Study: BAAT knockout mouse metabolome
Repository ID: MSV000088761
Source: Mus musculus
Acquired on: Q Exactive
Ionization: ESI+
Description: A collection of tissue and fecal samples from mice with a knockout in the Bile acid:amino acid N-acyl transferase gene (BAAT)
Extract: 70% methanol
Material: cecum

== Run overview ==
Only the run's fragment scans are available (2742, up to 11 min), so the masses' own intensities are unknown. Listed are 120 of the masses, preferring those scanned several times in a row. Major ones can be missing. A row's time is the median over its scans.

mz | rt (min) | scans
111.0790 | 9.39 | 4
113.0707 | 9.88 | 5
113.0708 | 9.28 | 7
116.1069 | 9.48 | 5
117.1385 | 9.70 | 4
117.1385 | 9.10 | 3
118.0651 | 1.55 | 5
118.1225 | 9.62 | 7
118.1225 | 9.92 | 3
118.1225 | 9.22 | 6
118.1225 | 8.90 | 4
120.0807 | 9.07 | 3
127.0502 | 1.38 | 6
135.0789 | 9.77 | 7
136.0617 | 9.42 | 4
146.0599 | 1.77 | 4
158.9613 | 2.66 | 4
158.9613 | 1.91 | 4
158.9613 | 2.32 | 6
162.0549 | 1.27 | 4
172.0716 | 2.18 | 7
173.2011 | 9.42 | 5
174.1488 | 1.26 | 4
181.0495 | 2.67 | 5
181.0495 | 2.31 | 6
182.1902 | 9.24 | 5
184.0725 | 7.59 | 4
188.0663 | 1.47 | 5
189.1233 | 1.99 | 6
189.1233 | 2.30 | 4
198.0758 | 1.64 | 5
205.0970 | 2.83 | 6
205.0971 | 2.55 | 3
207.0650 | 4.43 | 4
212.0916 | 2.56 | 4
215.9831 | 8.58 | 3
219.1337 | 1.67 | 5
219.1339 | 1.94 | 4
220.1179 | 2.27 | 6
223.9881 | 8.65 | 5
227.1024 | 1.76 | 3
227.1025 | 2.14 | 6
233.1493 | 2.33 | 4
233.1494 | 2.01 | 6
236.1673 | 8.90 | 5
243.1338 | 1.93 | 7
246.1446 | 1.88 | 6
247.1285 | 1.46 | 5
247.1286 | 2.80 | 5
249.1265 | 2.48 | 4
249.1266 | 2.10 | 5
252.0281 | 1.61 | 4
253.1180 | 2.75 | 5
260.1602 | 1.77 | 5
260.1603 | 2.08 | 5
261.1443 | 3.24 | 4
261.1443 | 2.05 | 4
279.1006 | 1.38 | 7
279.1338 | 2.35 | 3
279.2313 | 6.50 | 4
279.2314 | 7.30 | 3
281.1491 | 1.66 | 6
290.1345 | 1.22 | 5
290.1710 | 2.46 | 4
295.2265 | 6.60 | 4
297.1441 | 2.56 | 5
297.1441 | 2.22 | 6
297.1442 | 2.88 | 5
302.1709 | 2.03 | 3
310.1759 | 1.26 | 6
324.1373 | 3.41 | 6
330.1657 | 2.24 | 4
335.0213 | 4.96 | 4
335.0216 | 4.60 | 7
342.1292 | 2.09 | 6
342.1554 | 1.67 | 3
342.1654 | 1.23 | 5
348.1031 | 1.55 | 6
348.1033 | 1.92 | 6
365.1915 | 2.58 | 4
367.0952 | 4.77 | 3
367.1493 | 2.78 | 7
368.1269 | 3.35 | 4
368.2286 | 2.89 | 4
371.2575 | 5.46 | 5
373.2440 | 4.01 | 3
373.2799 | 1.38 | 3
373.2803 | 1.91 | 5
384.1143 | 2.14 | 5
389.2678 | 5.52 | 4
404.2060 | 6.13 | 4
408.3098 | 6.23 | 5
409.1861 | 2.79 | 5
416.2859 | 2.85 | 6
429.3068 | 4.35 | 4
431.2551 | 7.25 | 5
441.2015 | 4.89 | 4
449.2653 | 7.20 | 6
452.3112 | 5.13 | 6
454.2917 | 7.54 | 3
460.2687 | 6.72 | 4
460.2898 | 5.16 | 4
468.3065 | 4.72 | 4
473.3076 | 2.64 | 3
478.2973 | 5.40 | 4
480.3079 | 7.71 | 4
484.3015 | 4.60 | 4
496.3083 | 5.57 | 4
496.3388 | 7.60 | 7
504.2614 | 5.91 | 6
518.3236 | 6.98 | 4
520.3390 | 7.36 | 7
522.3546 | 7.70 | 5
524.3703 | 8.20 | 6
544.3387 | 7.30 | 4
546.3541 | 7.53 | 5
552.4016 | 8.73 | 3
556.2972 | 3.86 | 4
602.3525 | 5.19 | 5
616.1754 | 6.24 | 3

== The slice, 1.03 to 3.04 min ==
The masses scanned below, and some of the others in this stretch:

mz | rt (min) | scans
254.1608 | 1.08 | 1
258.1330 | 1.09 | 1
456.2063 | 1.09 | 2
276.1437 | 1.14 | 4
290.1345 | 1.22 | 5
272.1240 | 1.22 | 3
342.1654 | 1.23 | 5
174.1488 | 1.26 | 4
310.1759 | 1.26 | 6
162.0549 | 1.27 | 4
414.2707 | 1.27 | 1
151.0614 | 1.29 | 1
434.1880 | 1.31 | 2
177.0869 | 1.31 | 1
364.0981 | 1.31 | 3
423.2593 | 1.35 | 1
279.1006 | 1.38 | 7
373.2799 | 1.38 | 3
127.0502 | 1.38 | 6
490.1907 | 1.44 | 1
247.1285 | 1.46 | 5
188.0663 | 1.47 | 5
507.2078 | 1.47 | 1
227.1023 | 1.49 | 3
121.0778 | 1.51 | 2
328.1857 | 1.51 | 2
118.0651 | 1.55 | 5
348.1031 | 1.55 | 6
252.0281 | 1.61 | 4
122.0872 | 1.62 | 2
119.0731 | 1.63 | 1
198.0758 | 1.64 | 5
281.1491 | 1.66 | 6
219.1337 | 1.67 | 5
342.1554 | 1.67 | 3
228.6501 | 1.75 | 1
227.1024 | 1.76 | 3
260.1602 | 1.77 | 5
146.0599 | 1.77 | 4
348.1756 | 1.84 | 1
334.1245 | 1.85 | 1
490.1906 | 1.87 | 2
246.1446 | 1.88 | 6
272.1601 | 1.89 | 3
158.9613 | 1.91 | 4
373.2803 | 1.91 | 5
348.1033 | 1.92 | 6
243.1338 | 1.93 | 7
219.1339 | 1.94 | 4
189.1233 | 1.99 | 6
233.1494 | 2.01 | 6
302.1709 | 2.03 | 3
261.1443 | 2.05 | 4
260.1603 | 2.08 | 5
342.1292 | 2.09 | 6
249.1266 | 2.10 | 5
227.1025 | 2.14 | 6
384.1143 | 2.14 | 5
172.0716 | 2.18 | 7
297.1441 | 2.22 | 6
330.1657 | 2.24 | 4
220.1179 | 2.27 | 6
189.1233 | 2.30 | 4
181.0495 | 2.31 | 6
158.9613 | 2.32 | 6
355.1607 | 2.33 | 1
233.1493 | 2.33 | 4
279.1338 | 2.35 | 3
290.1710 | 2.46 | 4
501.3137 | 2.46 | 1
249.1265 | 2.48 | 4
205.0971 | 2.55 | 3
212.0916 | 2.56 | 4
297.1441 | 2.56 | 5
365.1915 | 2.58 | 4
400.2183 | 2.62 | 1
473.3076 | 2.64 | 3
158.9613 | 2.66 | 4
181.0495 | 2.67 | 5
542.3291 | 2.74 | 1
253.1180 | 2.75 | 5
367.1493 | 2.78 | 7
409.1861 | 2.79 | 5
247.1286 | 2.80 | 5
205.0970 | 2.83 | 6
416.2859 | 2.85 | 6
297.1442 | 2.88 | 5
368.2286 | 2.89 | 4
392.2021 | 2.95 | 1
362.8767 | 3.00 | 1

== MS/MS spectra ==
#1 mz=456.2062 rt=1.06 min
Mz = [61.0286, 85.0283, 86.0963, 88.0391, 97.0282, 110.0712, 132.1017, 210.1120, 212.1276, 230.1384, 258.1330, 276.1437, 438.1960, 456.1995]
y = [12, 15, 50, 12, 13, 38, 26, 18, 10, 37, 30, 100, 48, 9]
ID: The ion is C18H34NO12+.
Peaks:
- 61.0286: C2H5O2+
- 85.0283: C4H5O2+
- 86.0963: C5H12N+
- 88.0391: C3H6NO2+
- 97.0282: C5H5O2+
- 132.1017: C6H14NO2+
- 210.1120: C11H16NO3+
- 212.1276: C11H18NO3+
- 230.1384: C11H20NO4+
- 258.1330: C12H20NO5+
- 276.1437: C12H22NO6+
- 438.1960: C18H32NO11+

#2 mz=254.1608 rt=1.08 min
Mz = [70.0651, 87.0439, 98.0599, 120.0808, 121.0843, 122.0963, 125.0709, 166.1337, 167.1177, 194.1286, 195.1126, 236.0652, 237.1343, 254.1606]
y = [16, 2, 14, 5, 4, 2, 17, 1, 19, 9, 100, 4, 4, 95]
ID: Tentatively Verpacamide A, NC(N)=NCCCC1NC(=O)C2CCCN2C1=O or a related isomer (C11H19N5O2, [M+H]+).
Peaks:
- 70.0651: C4H8N+
- 98.0599: C5H8NO+
- 120.0808: C8H10N+
- 125.0709: C6H9N2O+
- 167.1177: C9H15N2O+
- 194.1286: C10H16N3O+
- 195.1126: C10H15N2O2+
- 254.1606: C11H20N5O2+ (precursor)

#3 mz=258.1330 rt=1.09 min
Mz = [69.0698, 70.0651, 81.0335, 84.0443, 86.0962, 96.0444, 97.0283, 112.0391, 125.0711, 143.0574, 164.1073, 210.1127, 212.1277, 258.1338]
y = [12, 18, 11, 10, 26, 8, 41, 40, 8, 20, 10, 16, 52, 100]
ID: The ion is C12H20NO5+.
Peaks:
- 69.0698: C5H9+
- 70.0651: C4H8N+
- 81.0335: C5H5O+
- 84.0443: C4H6NO+
- 86.0962: C5H12N+
- 96.0444: C5H6NO+
- 97.0283: C5H5O2+
- 112.0391: C5H6NO2+
- 164.1073: C10H14NO+
- 210.1127: C11H16NO3+
- 212.1277: C11H18NO3+
- 258.1338: C12H20NO5+ (precursor)

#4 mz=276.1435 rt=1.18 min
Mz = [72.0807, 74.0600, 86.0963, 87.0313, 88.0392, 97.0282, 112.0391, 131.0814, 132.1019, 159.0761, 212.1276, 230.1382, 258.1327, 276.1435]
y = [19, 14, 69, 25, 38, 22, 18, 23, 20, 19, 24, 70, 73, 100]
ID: Appears at about the same time as scan 2, and the two masses fit one molecule, C11H19N5O2, as [M+H]+ there and [M+Na]+ here. From this scan alone: The ion is C12H22NO6+.
Peaks:
- 72.0807: C4H10N+
- 74.0600: C3H8NO+
- 86.0963: C5H12N+
- 88.0392: C3H6NO2+
- 97.0282: C5H5O2+
- 112.0391: C5H6NO2+
- 132.1019: C6H14NO2+
- 212.1276: C11H18NO3+
- 230.1382: C11H20NO4+
- 258.1327: C12H20NO5+
- 276.1435: C12H22NO6+ (precursor)

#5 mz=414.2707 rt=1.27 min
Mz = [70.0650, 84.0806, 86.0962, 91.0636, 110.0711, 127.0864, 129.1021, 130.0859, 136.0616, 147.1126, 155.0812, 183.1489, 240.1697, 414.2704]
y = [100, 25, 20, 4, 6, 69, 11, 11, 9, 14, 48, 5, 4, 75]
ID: C19H36N5O5+; most likely C19H35N5O5 as [M+H]+. No structure assigned.
Peaks:
- 70.0650: C4H8N+
- 84.0806: C5H10N+
- 86.0962: C5H12N+
- 110.0711: C5H8N3+
- 127.0864: C6H11N2O+
- 129.1021: C6H13N2O+
- 130.0859: C6H12NO2+
- 136.0616: C5H6N5+
- 147.1126: C6H15N2O2+
- 155.0812: C7H11N2O2+
- 183.1489: C10H19N2O+
- 240.1697: C12H22N3O2+
- 414.2704: C19H36N5O5+ (precursor)
Ranked candidates for C19H35N5O5 [M+H]+:
- CC(C)CC(N)C(=O)NCC(=O)N1CCCC1C(=O)NC(CCCCN)C(=O)O (in silico), p=0.11
- CCC(C)C(N)C(=O)NCC(=O)N1CCCC1C(=O)NC(CCCCN)C(=O)O (in silico), p=0.06
- other, p=0.83

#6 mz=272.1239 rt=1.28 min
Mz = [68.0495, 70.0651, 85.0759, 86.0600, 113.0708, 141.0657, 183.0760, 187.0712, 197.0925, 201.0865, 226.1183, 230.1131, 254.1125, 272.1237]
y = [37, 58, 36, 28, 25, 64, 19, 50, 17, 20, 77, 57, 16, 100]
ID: The ion is C11H18N3O5+.
Peaks:
- 68.0495: C4H6N+
- 70.0651: C4H8N+
- 85.0759: C4H9N2+
- 86.0600: C4H8NO+
- 113.0708: C5H9N2O+
- 141.0657: C6H9N2O2+
- 183.0760: C8H11N2O3+
- 187.0712: C7H11N2O4+
- 197.0925: C9H13N2O3+
- 201.0865: C8H13N2O4+
- 226.1183: C10H16N3O3+
- 230.1131: C9H16N3O4+
- 254.1125: C11H16N3O4+
- 272.1237: C11H18N3O5+ (precursor)

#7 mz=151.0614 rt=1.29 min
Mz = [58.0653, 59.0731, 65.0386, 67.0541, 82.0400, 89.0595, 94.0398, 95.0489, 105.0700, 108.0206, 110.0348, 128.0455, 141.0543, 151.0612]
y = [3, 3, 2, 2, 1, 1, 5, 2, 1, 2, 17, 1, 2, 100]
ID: The ion is C6H7N4O+.
Peaks:
- 82.0400: C3H4N3+
- 94.0398: C4H4N3+
- 110.0348: C4H4N3O+
- 151.0612: C6H7N4O+ (precursor)

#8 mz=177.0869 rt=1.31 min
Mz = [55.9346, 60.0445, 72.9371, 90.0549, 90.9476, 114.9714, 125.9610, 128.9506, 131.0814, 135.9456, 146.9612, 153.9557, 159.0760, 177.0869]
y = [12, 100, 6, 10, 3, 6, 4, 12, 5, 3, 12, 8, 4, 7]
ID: The ion is C6H13N2O4+. Class: Carboxylic acids and derivatives. Possibly formed in the source.
Peaks:
- 60.0445: C2H6NO+
- 90.0549: C3H8NO2+
- 131.0814: C5H11N2O2+
- 177.0869: C6H13N2O4+ (precursor)

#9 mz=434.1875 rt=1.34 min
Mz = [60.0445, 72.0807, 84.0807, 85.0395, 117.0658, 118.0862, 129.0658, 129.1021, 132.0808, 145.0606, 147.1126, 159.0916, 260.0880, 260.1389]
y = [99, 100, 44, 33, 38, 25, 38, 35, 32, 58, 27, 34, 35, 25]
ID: C16H28N5O9+; most likely C16H27N5O9 as [M+H]+. No structure assigned.
Peaks:
- 60.0445: C2H6NO+
- 72.0807: C4H10N+
- 84.0807: C5H10N+
- 85.0395: C3H5N2O+
- 117.0658: C4H9N2O2+
- 118.0862: C5H12NO2+
- 129.0658: C5H9N2O2+
- 129.1021: C6H13N2O+
- 132.0808: C9H10N+
- 145.0606: C5H9N2O3+
- 147.1126: C6H15N2O2+
- 159.0916: C10H11N2+
- 260.0880: C9H14N3O6+
- 260.1389: C14H18N3O2+
Ranked candidates for C16H27N5O9 [M+H]+:
- CC(C)C(NC(=O)CNC(=O)C(CC(=O)O)NC(=O)CNC(=O)C(N)CO)C(=O)O (in silico), p=0.21
- other, p=0.79

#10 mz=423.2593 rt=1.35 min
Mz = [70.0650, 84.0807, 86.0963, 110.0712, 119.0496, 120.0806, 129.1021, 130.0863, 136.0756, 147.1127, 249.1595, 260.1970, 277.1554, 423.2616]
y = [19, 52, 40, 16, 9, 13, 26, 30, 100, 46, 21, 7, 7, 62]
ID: C21H35N4O5+; most likely C21H34N4O5 as [M+H]+. No structure assigned.
Peaks:
- 70.0650: C4H8N+
- 84.0807: C5H10N+
- 86.0963: C5H12N+
- 110.0712: C5H8N3+
- 119.0496: C8H7O+
- 120.0806: C8H10N+
- 129.1021: C6H13N2O+
- 130.0863: C6H12NO2+
- 136.0756: C8H10NO+
- 147.1127: C6H15N2O2+
- 249.1595: C14H21N2O2+
- 260.1970: C12H26N3O3+
- 277.1554: C15H21N2O3+
- 423.2616: C21H35N4O5+ (precursor)
Ranked candidates for C21H34N4O5 [M+H]+:
- tyrosylleucyllysine, CC(C)CC(NC(=O)C(N)Cc1ccc(O)cc1)C(=O)NC(CCCCN)C(=O)O, p=0.18
- tyrosylisoleucyllysine, CCC(C)C(NC(=O)C(N)Cc1ccc(O)cc1)C(=O)NC(CCCCN)C(=O)O, p=0.04
- other, p=0.78

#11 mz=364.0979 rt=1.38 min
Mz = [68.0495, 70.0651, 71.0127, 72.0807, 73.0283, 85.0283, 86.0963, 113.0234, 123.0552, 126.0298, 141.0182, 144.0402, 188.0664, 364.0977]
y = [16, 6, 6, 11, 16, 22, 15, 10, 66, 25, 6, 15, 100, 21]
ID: C12H18N3O10+; most likely C12H17N3O10 as [M+H]+. No structure assigned.
Peaks:
- 68.0495: C4H6N+
- 70.0651: C4H8N+
- 71.0127: C3H3O2+
- 72.0807: C4H10N+
- 73.0283: C3H5O2+
- 85.0283: C4H5O2+
- 86.0963: C5H12N+
- 113.0234: C5H5O3+
- 123.0552: C6H7N2O+
- 126.0298: C4H4N3O2+
- 141.0182: C6H5O4+
- 144.0402: C4H6N3O3+
- 188.0664: C6H10N3O4+
- 364.0977: C12H18N3O10+ (precursor)
Ranked candidates for C12H17N3O10 [M+H]+:
- O=C(O)C1OC(OCCn2c([N+](=O)[O-])cnc2CO)C(O)C(O)C1O, p=0.47
- O=C(O)C1OC(OCc2ncc([N+](=O)[O-])n2CCO)C(O)C(O)C1O (in silico), p=0.07
- other, p=0.46

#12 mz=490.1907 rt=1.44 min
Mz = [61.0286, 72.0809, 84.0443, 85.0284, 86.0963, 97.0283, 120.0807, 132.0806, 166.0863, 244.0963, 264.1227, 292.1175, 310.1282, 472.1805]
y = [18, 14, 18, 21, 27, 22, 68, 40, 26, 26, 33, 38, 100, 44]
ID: The ion is C21H32NO12+.
Peaks:
- 61.0286: C2H5O2+
- 72.0809: C4H10N+
- 84.0443: C4H6NO+
- 85.0284: C4H5O2+
- 86.0963: C5H12N+
- 97.0283: C5H5O2+
- 120.0807: C8H10N+
- 132.0806: C9H10N+
- 166.0863: C9H12NO2+
- 244.0963: C14H14NO3+
- 264.1227: C14H18NO4+
- 292.1175: C15H18NO5+
- 310.1282: C15H20NO6+
- 472.1805: C21H30NO11+

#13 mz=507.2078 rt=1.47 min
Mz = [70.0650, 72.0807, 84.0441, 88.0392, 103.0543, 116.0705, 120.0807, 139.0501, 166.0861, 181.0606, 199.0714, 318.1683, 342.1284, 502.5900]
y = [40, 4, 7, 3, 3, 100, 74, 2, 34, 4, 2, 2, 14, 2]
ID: C23H31N4O9+; most likely C23H30N4O9 as [M+H]+. No structure assigned.
Peaks:
- 70.0650: C4H8N+
- 84.0441: C4H6NO+
- 116.0705: C5H10NO2+
- 120.0807: C8H10N+
- 166.0861: C9H12NO2+
- 181.0606: C8H9N2O3+
- 342.1284: C14H20N3O7+
Ranked candidates for C23H30N4O9 [M+H]+:
- NC(CCC(=O)O)C(=O)NC(CC(=O)O)C(=O)NC(Cc1ccccc1)C(=O)N1CCCC1C(=O)O (in silico), p=0.20
- other, p=0.80

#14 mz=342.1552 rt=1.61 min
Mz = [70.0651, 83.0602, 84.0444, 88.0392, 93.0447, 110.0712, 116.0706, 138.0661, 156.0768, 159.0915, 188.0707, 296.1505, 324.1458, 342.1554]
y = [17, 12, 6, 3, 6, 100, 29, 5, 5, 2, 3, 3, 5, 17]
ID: Formula C17H19N5O3, ion [M+H]+. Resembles His Trp from METLIN (C(c1c[nH]cn1)C(N)C(=O)NC(Cc1c[nH]c2ccccc12)C(=O)O) but not peak for peak; possibly an isomer.
Peaks:
- 83.0602: C4H7N2+
- 110.0712: C5H8N3+
- 138.0661: C6H8N3O+
- 156.0768: C6H10N3O2+
- 159.0915: C10H11N2+
- 188.0707: C11H10NO2+
- 296.1505: C16H18N5O+
- 324.1458: C17H18N5O2+
- 342.1554: C17H20N5O3+ (precursor)

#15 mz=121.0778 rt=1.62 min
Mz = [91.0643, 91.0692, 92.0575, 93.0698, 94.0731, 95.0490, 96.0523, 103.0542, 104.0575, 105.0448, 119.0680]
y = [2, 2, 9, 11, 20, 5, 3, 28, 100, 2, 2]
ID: Low-mass fragments fit 93.0698 C7H9+.

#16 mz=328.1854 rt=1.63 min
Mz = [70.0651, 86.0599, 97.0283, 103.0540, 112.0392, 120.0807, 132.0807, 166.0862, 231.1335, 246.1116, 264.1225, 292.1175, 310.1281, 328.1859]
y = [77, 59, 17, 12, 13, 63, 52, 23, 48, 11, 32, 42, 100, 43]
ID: C15H26N3O5+; most likely C15H25N3O5 as [M+H]+. No structure assigned.
Peaks:
- 70.0651: C4H8N+
- 86.0599: C4H8NO+
- 97.0283: C5H5O2+
- 103.0540: C8H7+
- 112.0392: C5H6NO2+
- 120.0807: C8H10N+
- 132.0807: C9H10N+
- 166.0862: C9H12NO2+
- 231.1335: C10H19N2O4+
- 246.1116: C14H16NO3+
- 264.1225: C14H18NO4+
- 328.1859: C15H26N3O5+ (precursor)
Ranked candidates for C15H25N3O5 [M+H]+:
- CC(C)C(NC(=O)C1CC(O)CN1C(=O)C1CCCN1)C(=O)O (in silico), p=0.15
- other, p=0.85

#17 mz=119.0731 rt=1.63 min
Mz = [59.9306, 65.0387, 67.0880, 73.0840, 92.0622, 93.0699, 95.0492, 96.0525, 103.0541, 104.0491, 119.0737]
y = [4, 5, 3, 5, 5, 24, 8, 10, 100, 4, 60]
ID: Low-mass fragments fit 103.0541 C8H7+, 65.0387 C5H5+.

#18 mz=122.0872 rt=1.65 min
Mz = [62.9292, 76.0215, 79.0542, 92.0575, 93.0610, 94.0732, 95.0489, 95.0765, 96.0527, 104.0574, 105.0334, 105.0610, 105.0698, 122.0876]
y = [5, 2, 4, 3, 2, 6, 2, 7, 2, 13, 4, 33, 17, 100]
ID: Losses from the precursor: NH3 to 105.0610, HCN to 95.0765.

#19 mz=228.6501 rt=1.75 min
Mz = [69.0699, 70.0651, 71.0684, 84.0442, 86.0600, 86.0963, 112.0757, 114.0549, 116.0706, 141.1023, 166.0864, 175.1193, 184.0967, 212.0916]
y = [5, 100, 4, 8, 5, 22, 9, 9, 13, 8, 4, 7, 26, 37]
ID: Unassigned.

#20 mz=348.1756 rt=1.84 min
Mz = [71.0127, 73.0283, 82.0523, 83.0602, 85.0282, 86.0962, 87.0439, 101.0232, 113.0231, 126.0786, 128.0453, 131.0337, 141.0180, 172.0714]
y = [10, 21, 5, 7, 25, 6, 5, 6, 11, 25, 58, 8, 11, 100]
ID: C14H26N3O7+; most likely C14H25N3O7 as [M+H]+. No structure assigned. A better scan would help confirm this.
Peaks:
- 71.0127: C3H3O2+
- 73.0283: C3H5O2+
- 83.0602: C4H7N2+
- 85.0282: C4H5O2+
- 86.0962: C5H12N+
- 87.0439: C4H7O2+
- 101.0232: C4H5O3+
- 113.0231: C5H5O3+
- 128.0453: C4H6N3O2+
- 131.0337: C5H7O4+
- 141.0180: C6H5O4+
- 172.0714: C6H10N3O3+
Ranked candidates for C14H25N3O7 [M+H]+:
- Thr-Glu-Val, CC(C)C(NC(=O)C(CCC(=O)O)NC(=O)C(N)C(C)O)C(=O)O, p=0.28
- other, p=0.72

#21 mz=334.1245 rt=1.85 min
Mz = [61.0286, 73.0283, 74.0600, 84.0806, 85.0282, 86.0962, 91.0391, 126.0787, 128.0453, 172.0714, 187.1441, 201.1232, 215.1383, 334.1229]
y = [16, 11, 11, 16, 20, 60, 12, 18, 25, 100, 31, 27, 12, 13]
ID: Losses from the precursor: C6H10O5 to 172.0714. Low-mass fragments fit 172.0714 C6H10N3O3+, 91.0391 C3H7O3+, 86.0962 C5H12N+, 85.0282 C4H5O2+, 84.0806 C5H10N+, 74.0600 C3H8NO+, 73.0283 C3H5O2+, 61.0286 C2H5O2+. Tentative formulas, best first: C12H20N3O8+, score 0.44; C13H24N3O3S2+, score 0.12.

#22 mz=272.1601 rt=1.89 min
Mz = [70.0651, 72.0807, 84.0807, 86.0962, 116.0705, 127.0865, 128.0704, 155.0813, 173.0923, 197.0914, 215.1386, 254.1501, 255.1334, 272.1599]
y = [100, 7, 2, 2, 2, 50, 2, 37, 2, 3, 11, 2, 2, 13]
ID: Tentatively Gly-Pro-Val, CC(C)C(NC(=O)C1CCCN1C(=O)CN)C(=O)O or a related isomer (C12H21N3O4, [M+H]+). Class: Polypeptides.
Peaks:
- 70.0651: C4H8N+
- 72.0807: C4H10N+
- 127.0865: C6H11N2O+
- 155.0813: C7H11N2O2+
- 215.1386: C10H19N2O3+
- 272.1599: C12H22N3O4+ (precursor)

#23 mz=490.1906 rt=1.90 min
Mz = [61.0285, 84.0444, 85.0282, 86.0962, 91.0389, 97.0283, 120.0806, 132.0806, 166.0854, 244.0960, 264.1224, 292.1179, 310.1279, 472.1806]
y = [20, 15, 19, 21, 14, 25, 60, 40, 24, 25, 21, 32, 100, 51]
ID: The ion is C21H32NO12+.
Peaks:
- 61.0285: C2H5O2+
- 84.0444: C4H6NO+
- 85.0282: C4H5O2+
- 86.0962: C5H12N+
- 91.0389: C3H7O3+
- 97.0283: C5H5O2+
- 120.0806: C8H10N+
- 132.0806: C9H10N+
- 166.0854: C9H12NO2+
- 244.0960: C14H14NO3+
- 264.1224: C14H18NO4+
- 292.1179: C15H18NO5+
- 310.1279: C15H20NO6+
- 472.1806: C21H30NO11+

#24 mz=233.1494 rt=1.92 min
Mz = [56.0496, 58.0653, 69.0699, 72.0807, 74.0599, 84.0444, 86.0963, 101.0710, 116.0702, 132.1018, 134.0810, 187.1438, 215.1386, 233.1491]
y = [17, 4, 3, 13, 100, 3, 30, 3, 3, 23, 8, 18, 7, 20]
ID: C10H21N2O4+; most likely C10H20N2O4 as [M+H]+. No structure assigned. Class: Carboxylic acids and derivatives.
Peaks:
- 56.0496: C3H6N+
- 72.0807: C4H10N+
- 74.0599: C3H8NO+
- 86.0963: C5H12N+
- 132.1018: C6H14NO2+
- 134.0810: C5H12NO3+
- 187.1438: C9H19N2O2+
- 215.1386: C10H19N2O3+
- 233.1491: C10H21N2O4+ (precursor)

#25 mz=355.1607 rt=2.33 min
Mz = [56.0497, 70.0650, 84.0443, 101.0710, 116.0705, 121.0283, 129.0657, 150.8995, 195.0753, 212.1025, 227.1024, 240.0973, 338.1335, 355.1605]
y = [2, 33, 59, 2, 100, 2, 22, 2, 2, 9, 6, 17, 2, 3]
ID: C15H23N4O6+; most likely C15H22N4O6 as [M+H]+. No structure assigned.
Peaks:
- 70.0650: C4H8N+
- 84.0443: C4H6NO+
- 116.0705: C5H10NO2+
- 129.0657: C5H9N2O2+
- 212.1025: C9H14N3O3+
- 227.1024: C10H15N2O4+
- 240.0973: C10H14N3O4+
- 355.1605: C15H23N4O6+ (precursor)
Ranked candidates for C15H22N4O6 [M+H]+:
- NC(=O)CCC(NC(=O)C1CCC(=O)N1)C(=O)N1CCCC1C(=O)O (in silico), p=0.22
- other, p=0.78

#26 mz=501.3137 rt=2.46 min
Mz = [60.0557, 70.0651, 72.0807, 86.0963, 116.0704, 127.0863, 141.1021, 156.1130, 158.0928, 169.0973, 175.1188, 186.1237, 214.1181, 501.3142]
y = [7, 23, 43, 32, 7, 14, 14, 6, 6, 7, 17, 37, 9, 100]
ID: C21H41N8O6+; most likely C21H40N8O6 as [M+H]+. No structure assigned.
Peaks:
- 70.0651: C4H8N+
- 72.0807: C4H10N+
- 86.0963: C5H12N+
- 116.0704: C5H10NO2+
- 127.0863: C6H11N2O+
- 141.1021: C7H13N2O+
- 156.1130: C7H14N3O+
- 158.0928: C6H12N3O2+
- 169.0973: C8H13N2O2+
- 175.1188: C6H15N4O2+
- 186.1237: C8H16N3O2+
- 214.1181: C9H16N3O3+
- 501.3142: C21H41N8O6+ (precursor)
Ranked candidates for C21H40N8O6 [M+H]+:
- CCC(C)C(NC(=O)C(NC(=O)C(N)CC(N)=O)C(C)C)C(=O)NC(CCCNC(=N)N)C(=O)O (in silico), p=0.10
- CC(C)CC(NC(=O)C(NC(=O)C(N)CC(N)=O)C(C)C)C(=O)NC(CCCNC(=N)N)C(=O)O (in silico), p=0.06
- other, p=0.84

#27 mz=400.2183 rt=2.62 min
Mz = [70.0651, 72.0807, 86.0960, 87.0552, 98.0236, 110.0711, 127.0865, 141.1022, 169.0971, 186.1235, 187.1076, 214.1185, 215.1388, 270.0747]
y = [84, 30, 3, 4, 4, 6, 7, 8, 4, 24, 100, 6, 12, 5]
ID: C17H30N5O6+; most likely C17H29N5O6 as [M+H]+. No structure assigned.
Peaks:
- 70.0651: C4H8N+
- 72.0807: C4H10N+
- 87.0552: C3H7N2O+
- 110.0711: C5H8N3+
- 127.0865: C6H11N2O+
- 141.1022: C7H13N2O+
- 186.1235: C8H16N3O2+
- 187.1076: C8H15N2O3+
- 214.1185: C9H16N3O3+
- 215.1388: C10H19N2O3+
Ranked candidates for C17H29N5O6 [M+H]+:
- CC(NC(=O)C1CCCN1C(=O)C(NC(=O)C(N)CC(N)=O)C(C)C)C(=O)O (in silico), p=0.18
- other, p=0.82

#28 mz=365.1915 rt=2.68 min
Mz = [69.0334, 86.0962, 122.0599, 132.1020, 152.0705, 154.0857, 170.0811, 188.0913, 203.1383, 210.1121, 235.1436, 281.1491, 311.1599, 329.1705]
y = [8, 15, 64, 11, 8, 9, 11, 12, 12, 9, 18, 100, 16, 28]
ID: C15H29N2O8+; most likely C15H28N2O8 as [M+H]+. No structure assigned. Class: Carboxylic acids and derivatives.
Peaks:
- 69.0334: C4H5O+
- 86.0962: C5H12N+
- 122.0599: C7H8NO+
- 132.1020: C6H14NO2+
- 152.0705: C8H10NO2+
- 154.0857: C8H12NO2+
- 170.0811: C8H12NO3+
- 188.0913: C8H14NO4+
- 203.1383: C9H19N2O3+
- 235.1436: C13H19N2O2+
- 281.1491: C14H21N2O4+
- 311.1599: C15H23N2O5+
- 329.1705: C15H25N2O6+

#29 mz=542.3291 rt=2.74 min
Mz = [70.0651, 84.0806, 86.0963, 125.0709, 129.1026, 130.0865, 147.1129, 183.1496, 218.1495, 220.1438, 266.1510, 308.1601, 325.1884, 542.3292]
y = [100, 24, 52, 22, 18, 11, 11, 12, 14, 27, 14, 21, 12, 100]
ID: C24H44N7O7+; most likely C24H43N7O7 as [M+H]+. No structure assigned.
Peaks:
- 70.0651: C4H8N+
- 84.0806: C5H10N+
- 86.0963: C5H12N+
- 125.0709: C6H9N2O+
- 129.1026: C6H13N2O+
- 130.0865: C6H12NO2+
- 147.1129: C6H15N2O2+
- 183.1496: C10H19N2O+
- 218.1495: C9H20N3O3+
- 220.1438: C12H18N3O+
- 266.1510: C15H22O4+•
- 308.1601: C15H22N3O4+
- 325.1884: C17H27NO5+•
- 542.3292: C24H44N7O7+ (precursor)
Ranked candidates for C24H43N7O7 [M+H]+:
- CC(C)CC(NC(=O)C1CCCN1C(=O)C(N)CC(N)=O)C(=O)NC(C)C(=O)NC(CCCCN)C(=O)O (in silico), p=0.15
- other, p=0.85

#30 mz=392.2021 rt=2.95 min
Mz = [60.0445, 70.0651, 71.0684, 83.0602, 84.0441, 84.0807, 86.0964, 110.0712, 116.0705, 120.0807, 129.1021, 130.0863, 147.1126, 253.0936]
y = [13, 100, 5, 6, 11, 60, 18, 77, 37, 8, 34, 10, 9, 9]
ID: Tentative formulas, best first: C16H30N3O8+, score 0.60. Under C16H30N3O8+: fragments: 147.1126 C6H15N2O2+, 130.0863 C6H12NO2+, 129.1021 C6H13N2O+, 120.0807 C8H10N+, 116.0705 C5H10NO2+, 110.0712 C5H8N3+, 86.0964 C5H12N+, 84.0807 C5H10N+, 84.0441 C4H6NO+, 83.0602 C4H7N2+, 70.0651 C4H8N+, 60.0445 C2H6NO+.

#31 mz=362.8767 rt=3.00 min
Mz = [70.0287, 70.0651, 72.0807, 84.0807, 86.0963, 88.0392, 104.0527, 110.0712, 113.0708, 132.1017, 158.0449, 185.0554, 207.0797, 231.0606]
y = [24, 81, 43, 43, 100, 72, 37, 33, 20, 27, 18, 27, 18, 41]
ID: Low-mass fragments fit 158.0449 C6H8NO4+, 132.1017 C6H14NO2+, 113.0708 C5H9N2O+, 110.0712 C5H8N3+, 88.0392 C3H6NO2+, 86.0963 C5H12N+, 84.0807 C5H10N+, 72.0807 C4H10N+, 70.0651 C4H8N+, 70.0287 C3H4NO+.

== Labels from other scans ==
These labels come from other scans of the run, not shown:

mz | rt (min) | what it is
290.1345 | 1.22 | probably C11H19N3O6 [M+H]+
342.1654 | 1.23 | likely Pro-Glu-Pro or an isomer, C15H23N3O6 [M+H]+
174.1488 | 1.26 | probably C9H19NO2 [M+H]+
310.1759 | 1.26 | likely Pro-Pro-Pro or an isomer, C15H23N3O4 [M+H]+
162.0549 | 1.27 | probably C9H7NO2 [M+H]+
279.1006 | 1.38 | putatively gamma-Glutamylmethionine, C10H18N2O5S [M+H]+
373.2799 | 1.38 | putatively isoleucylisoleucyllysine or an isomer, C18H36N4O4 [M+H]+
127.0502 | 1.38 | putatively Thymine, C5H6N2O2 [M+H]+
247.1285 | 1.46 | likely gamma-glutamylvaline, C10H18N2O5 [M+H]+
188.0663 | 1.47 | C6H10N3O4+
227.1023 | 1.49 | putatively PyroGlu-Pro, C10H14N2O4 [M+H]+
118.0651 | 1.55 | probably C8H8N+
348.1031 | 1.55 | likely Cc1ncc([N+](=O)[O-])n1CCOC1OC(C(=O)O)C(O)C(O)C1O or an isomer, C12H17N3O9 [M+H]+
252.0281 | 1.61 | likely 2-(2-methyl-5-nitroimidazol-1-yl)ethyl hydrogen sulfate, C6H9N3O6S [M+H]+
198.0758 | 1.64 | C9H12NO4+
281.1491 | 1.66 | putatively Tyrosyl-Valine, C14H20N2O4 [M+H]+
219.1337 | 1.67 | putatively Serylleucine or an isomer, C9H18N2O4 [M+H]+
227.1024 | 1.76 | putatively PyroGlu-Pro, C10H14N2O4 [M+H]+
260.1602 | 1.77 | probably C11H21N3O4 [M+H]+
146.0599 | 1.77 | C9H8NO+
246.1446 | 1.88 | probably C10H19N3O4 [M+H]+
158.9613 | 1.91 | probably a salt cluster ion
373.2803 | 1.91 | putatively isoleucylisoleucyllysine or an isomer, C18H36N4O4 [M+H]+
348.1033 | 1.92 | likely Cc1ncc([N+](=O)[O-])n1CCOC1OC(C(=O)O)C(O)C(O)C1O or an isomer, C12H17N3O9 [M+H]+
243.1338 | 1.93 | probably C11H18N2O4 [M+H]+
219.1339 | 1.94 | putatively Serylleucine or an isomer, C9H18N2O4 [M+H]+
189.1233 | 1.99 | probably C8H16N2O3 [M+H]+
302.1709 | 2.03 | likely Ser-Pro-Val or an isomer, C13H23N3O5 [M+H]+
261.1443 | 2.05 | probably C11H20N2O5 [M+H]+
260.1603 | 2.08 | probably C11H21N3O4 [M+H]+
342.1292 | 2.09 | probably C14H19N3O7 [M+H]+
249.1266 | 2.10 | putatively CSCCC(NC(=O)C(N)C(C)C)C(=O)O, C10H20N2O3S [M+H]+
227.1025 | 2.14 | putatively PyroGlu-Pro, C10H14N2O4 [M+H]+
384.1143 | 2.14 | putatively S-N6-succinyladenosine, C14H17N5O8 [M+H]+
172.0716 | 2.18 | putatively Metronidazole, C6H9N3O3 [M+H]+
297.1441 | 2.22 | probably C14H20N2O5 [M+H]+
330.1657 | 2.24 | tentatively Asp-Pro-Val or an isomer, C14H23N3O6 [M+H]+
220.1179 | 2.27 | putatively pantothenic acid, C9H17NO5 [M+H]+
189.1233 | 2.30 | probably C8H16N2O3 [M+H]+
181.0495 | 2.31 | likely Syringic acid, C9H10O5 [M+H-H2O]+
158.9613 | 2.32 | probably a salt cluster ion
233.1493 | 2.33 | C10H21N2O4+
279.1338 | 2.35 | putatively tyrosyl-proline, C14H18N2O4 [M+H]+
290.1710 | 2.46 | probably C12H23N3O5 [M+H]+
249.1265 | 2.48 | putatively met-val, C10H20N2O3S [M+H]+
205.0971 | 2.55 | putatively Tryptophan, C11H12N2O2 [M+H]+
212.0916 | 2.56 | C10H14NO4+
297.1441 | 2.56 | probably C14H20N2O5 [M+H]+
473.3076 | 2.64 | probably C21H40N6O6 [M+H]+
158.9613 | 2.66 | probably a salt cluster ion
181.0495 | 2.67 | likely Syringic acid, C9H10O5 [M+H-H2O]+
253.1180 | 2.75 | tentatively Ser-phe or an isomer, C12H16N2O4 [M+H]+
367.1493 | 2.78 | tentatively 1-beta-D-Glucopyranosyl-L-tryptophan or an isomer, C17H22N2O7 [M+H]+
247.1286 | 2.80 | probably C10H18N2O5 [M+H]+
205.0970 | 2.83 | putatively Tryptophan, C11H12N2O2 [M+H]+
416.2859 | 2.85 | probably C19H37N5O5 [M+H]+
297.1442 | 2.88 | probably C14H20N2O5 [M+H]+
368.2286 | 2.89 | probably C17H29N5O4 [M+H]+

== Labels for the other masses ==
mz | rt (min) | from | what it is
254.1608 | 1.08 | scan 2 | tentatively Verpacamide A or an isomer, C11H19N5O2 [M+H]+
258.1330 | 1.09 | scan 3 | C12H20NO5+
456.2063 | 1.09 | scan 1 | C18H34NO12+
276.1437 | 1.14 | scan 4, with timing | C12H22NO6+, though it may just be [M+Na]+ of the molecule that gives 254.1608 (tentatively Verpacamide A or an isomer)
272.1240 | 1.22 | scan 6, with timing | probably [M+H-H2O]+ of the molecule that gives 290.1345 (C11H19N3O6)
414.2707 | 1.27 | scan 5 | probably C19H35N5O5 [M+H]+
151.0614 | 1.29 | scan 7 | C6H7N4O+
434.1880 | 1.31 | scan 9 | probably C16H27N5O9 [M+H]+
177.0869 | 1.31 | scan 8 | C6H13N2O4+
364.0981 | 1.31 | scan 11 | probably C12H17N3O10 [M+H]+
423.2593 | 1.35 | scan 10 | probably C21H34N4O5 [M+H]+
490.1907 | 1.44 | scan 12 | C21H32NO12+
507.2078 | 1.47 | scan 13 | probably C23H30N4O9 [M+H]+
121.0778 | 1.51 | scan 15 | unknown
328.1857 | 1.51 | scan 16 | probably C15H25N3O5 [M+H]+
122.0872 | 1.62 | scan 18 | unknown
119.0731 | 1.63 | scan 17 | unknown
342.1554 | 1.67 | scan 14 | tentatively His Trp from METLIN or an isomer, C17H19N5O3 [M+H]+
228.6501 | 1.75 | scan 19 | unknown
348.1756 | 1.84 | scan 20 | probably C14H25N3O7 [M+H]+
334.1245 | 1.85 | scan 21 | unknown
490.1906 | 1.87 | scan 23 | C21H32NO12+
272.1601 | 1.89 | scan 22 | tentatively Gly-Pro-Val or an isomer, C12H21N3O4 [M+H]+
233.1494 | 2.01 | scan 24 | probably C10H20N2O4 [M+H]+
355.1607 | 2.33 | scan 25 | probably C15H22N4O6 [M+H]+
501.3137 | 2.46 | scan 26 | probably C21H40N8O6 [M+H]+
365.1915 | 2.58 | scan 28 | probably C15H28N2O8 [M+H]+
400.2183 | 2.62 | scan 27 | probably C17H29N5O6 [M+H]+
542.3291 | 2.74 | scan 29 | probably C24H43N7O7 [M+H]+
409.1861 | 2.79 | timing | probably [2M+H]+ of the molecule that gives 205.0970 (putatively Tryptophan)
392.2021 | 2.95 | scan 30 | unknown
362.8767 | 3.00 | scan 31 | unknown

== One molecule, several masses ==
- At 1.22 min, 2 masses probably come from one molecule, C11H19N3O6: 290.1345 [M+H]+ and 272.1240 [M+H-H2O]+.
- At 2.83 min, 2 masses probably come from one molecule, putatively Tryptophan (C11H12N2O2): 205.0970 [M+H]+ and 409.1861 [2M+H]+.